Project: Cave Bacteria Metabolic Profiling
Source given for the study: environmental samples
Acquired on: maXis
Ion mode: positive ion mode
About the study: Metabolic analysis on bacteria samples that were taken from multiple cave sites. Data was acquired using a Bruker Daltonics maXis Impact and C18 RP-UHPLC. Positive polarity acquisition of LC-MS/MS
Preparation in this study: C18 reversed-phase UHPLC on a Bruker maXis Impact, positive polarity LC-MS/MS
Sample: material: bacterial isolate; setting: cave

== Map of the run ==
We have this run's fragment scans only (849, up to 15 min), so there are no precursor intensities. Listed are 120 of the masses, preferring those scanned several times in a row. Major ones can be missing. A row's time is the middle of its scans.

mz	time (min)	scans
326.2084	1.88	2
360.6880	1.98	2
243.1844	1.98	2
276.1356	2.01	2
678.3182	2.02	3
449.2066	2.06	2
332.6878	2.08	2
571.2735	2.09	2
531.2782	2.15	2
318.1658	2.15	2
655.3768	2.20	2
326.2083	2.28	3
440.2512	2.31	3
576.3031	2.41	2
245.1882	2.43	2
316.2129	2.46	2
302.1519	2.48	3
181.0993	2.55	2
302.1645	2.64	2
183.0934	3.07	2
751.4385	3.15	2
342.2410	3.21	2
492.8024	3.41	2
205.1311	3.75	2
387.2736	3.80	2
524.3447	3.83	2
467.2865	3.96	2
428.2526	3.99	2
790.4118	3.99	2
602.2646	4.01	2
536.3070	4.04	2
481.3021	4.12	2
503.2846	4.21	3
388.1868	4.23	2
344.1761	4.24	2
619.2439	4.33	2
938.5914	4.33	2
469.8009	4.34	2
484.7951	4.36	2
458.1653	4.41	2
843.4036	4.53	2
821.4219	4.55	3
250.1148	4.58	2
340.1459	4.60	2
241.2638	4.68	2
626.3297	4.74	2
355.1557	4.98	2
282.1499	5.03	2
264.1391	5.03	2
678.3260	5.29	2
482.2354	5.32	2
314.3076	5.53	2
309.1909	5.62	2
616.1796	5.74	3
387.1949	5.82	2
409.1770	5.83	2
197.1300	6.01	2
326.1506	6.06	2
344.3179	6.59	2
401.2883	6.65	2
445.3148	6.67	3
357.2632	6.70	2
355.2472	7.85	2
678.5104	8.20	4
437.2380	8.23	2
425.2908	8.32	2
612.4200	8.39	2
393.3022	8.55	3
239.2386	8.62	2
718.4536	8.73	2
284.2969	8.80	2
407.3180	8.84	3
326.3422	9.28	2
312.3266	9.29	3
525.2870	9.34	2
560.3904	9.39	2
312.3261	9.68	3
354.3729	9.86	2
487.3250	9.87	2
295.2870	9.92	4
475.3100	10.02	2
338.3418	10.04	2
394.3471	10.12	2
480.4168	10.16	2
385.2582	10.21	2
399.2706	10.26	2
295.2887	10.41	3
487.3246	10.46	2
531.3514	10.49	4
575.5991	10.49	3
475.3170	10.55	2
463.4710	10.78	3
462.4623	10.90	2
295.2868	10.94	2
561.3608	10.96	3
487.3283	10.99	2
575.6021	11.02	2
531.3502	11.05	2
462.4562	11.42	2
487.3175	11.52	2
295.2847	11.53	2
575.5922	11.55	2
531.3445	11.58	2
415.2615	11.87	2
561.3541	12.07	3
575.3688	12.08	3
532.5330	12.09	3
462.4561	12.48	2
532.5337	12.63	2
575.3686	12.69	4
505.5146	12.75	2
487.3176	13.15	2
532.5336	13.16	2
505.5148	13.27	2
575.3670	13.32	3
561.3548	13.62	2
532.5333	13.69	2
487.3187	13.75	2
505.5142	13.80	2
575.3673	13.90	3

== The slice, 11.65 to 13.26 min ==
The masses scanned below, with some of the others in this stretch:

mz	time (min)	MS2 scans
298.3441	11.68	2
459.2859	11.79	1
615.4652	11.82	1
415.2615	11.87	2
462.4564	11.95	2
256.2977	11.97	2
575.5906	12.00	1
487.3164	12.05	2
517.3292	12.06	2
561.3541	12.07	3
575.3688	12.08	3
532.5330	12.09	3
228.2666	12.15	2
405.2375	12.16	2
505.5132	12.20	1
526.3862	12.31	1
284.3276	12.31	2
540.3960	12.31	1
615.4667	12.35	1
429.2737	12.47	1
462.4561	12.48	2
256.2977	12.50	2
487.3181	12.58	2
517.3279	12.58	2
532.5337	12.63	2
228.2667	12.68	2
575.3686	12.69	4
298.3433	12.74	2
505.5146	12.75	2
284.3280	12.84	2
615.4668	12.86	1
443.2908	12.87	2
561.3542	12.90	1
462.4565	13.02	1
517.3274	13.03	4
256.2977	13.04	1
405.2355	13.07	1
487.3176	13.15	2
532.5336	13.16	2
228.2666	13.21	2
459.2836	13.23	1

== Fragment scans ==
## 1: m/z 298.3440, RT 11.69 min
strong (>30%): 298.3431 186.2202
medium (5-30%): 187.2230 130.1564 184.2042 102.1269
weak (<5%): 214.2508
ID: By mass alone: 102.1269 C6H16N+. Candidate ion formulas, none certain: C20H44N+, score 0.21.

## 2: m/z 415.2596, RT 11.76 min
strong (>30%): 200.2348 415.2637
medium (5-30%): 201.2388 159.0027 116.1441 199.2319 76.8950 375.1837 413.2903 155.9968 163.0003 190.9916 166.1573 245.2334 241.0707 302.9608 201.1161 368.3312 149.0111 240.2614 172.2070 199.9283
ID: By mass alone: 172.2070 C11H26N+, 116.1441 C7H18N+.

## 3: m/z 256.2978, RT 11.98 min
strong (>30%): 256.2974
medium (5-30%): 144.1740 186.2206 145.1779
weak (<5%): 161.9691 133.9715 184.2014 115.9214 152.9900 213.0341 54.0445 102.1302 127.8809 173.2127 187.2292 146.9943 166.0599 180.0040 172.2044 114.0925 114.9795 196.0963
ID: Ion formula probably C17H38N+. A better scan would help confirm this.
Peak formulas, by exact mass: 256.2974 precursor; 186.2206 C12H28N+ (C5H10 lost); 172.2044 C11H26N+ (C6H12 lost); 144.1740 C9H22N+

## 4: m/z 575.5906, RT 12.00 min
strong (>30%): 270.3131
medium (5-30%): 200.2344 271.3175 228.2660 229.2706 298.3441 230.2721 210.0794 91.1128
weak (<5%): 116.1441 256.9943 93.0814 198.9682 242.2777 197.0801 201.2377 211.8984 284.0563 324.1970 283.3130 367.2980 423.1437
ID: Candidate ion formulas, none certain: C38H75N2O+, score 0.11.

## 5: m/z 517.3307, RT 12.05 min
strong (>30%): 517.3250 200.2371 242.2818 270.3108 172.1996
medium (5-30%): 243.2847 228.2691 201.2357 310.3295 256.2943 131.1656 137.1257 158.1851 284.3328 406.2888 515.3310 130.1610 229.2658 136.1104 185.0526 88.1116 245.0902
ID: By mass alone: 130.1610 C8H20N+, 88.1116 C5H14N+.

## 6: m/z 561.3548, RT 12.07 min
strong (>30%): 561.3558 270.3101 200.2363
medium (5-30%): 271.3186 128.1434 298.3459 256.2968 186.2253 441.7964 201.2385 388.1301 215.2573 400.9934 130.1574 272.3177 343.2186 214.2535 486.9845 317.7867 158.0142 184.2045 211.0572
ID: By mass alone: 130.1574 C8H20N+, 128.1434 C8H18N+.

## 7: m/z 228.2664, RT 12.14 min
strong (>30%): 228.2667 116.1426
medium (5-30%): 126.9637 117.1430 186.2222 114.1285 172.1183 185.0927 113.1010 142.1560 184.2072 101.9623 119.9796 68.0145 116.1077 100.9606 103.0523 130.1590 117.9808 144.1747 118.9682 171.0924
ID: Ion formula probably C15H34N+. A better scan would help confirm this.

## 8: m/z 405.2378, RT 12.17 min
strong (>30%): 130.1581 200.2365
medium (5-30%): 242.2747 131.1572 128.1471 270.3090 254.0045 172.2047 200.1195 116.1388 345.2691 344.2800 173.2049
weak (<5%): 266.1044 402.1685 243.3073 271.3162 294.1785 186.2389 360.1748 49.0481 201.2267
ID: By mass alone: 172.2047 C11H26N+, 130.1581 C8H20N+.

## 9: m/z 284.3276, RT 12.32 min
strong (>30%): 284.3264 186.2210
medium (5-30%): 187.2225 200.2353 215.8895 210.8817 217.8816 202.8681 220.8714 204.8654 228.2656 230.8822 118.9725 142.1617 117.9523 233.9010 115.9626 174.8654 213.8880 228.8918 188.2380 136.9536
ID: Precursor loses C4H8 to 228.2656.

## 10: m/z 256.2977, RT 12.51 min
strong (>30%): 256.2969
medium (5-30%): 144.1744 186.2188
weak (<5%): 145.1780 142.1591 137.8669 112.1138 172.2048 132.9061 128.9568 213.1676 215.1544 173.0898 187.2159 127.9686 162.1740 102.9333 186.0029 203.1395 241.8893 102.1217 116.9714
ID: Ion formula probably C17H38N+. A better scan would help confirm this.
Peak formulas, by exact mass: 172.2048 C11H26N+ (C6H12 lost); 144.1744 C9H22N+; 142.1591 C9H20N+

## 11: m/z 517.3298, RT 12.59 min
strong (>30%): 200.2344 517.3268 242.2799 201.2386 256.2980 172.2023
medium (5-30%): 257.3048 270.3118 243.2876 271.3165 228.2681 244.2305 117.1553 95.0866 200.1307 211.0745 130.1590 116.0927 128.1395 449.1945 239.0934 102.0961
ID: By mass alone: 130.1590 C8H20N+, 95.0866 C7H11+.

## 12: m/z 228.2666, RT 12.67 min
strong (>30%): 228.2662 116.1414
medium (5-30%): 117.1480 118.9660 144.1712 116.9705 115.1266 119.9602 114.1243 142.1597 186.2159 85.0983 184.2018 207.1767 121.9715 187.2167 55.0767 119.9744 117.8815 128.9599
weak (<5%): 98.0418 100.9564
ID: Ion formula probably C15H34N+. A better scan would help confirm this.

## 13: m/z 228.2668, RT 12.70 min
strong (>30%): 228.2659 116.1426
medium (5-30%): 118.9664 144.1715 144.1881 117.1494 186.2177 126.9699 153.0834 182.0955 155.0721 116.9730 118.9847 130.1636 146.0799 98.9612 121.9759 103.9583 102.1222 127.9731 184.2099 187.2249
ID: Ion formula probably C15H34N+. A better scan would help confirm this.

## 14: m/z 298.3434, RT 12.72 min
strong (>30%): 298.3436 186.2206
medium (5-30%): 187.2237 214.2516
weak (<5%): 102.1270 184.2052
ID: Ion formula probably C20H44N+. A better scan would help confirm this.
Peak formulas, by exact mass: 298.3436 precursor; 214.2516 C14H32N+ (C6H12 lost); 186.2206 C12H28N+; 102.1270 C6H16N+

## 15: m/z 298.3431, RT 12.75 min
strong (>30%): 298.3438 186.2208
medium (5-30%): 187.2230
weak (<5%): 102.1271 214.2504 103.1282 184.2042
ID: Ion formula probably C20H44N+. Likely class: Organonitrogen compounds. A better scan would help confirm this.
Peak formulas, by exact mass: 298.3438 precursor; 186.2208 C12H28N+; 102.1271 C6H16N+

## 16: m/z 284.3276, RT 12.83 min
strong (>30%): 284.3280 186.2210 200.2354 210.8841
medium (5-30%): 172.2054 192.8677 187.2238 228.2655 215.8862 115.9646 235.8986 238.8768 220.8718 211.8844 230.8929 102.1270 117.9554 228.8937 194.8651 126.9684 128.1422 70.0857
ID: Precursor loses C4H8 to 228.2655. By mass alone: 172.2054 C11H26N+, 128.1422 C8H18N+, 102.1270 C6H16N+.

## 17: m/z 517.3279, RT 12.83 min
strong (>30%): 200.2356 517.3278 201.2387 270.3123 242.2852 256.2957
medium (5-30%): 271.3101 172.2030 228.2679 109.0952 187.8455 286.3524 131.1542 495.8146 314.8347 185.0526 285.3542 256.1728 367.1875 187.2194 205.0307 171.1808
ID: By mass alone: 131.1542 C7H19N2+.

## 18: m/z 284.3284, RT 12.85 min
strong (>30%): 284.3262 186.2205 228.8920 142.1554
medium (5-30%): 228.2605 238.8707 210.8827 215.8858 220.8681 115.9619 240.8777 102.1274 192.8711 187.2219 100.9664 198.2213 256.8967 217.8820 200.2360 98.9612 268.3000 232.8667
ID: By mass alone: 102.1274 C6H16N+.

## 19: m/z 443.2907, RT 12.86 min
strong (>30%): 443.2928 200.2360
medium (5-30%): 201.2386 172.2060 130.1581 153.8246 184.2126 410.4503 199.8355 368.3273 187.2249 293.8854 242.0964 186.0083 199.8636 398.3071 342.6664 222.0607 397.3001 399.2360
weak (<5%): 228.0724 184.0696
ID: By mass alone: 172.2060 C11H26N+, 130.1581 C8H20N+.

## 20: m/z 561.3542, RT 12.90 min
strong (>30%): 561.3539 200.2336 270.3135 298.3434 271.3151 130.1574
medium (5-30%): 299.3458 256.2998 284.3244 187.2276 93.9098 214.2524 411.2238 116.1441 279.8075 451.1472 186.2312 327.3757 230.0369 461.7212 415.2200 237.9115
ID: By mass alone: 130.1574 C8H20N+, 116.1441 C7H18N+.

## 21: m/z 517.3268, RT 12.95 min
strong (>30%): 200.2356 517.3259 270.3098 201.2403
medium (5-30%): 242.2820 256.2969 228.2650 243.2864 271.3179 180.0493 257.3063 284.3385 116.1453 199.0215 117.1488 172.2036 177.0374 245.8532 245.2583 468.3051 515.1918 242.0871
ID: By mass alone: 116.1453 C7H18N+.

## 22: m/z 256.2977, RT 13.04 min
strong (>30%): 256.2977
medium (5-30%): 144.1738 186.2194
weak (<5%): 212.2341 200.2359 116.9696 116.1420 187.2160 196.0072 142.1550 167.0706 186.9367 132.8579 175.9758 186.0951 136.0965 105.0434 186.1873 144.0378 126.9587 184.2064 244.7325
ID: Ion formula C17H38N+; adduct and structure open. A better scan would help confirm this.
Peak formulas, by exact mass: 256.2977 precursor; 200.2359 C13H30N+ (C4H8 lost); 184.2064 C12H26N+ (C5H12 lost); 144.1738 C9H22N+; 116.1420 C7H18N+

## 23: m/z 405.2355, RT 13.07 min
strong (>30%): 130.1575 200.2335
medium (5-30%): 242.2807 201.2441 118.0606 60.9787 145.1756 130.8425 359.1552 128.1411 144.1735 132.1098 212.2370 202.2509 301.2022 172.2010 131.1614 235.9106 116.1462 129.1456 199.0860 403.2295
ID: By mass alone: 144.1735 C9H22N+, 130.1575 C8H20N+.

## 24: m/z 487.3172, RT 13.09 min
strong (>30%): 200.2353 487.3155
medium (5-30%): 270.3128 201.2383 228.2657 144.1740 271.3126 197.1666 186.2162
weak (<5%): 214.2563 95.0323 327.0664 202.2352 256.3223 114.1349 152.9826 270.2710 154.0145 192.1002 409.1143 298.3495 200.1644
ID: By mass alone: 144.1740 C9H22N+. Candidate ion formulas, none certain: C28H43N2O5+, score 0.14.

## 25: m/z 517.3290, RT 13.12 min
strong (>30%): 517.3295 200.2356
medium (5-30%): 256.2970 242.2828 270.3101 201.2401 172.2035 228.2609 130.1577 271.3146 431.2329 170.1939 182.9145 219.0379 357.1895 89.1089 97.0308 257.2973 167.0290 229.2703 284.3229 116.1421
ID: By mass alone: 130.1577 C8H20N+, 116.1421 C7H18N+, 89.1089 C4H13N2+.

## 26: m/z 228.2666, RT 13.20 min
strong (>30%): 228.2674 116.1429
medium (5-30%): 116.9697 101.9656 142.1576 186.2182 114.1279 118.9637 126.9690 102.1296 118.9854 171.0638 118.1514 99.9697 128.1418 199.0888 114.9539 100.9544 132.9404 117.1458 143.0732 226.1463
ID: Ion formula probably C15H34N+.

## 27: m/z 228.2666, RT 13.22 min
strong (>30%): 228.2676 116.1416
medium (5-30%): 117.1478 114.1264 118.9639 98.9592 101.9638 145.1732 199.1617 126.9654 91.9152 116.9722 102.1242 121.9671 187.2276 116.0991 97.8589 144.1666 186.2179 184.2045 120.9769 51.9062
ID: Ion formula probably C15H34N+. A better scan would help confirm this.

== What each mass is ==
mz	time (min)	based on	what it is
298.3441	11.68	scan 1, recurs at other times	unassigned (perhaps background, or a peak's tail)
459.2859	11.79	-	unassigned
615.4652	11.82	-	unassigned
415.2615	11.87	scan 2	unassigned
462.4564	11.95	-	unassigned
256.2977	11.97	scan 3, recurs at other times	tentatively C17H38N+ (perhaps background, or a peak's tail)
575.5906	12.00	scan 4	unassigned
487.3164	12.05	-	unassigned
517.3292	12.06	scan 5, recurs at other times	unassigned (perhaps background, or a peak's tail)
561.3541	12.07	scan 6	unassigned
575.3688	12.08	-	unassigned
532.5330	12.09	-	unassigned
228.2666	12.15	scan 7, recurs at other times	tentatively C15H34N+ (perhaps background, or a peak's tail)
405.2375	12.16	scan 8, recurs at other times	unassigned (perhaps background, or a peak's tail)
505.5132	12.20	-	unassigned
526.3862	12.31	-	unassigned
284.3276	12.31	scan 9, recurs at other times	unassigned (perhaps background, or a peak's tail)
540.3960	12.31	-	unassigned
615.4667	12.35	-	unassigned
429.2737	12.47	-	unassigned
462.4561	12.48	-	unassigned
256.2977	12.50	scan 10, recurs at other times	tentatively C17H38N+ (perhaps background, or a peak's tail)
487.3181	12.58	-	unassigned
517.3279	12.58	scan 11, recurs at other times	unassigned (perhaps background, or a peak's tail)
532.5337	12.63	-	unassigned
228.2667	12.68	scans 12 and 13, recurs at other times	tentatively C15H34N+ (perhaps background, or a peak's tail)
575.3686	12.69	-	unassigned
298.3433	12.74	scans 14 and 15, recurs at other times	tentatively C20H44N+ (perhaps background, or a peak's tail)
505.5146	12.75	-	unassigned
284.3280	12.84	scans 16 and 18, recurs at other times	unassigned (perhaps background, or a peak's tail)
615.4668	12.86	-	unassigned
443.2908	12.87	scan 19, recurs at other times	unassigned (perhaps background, or a peak's tail)
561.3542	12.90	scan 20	unassigned
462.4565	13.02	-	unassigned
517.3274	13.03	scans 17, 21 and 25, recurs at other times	unassigned (perhaps background, or a peak's tail)
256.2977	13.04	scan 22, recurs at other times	probably C17H38N+ (perhaps background, or a peak's tail)
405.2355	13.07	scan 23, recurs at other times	unassigned (perhaps background, or a peak's tail)
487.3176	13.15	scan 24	unassigned
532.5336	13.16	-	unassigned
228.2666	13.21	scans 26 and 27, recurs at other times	tentatively C15H34N+ (perhaps background, or a peak's tail)
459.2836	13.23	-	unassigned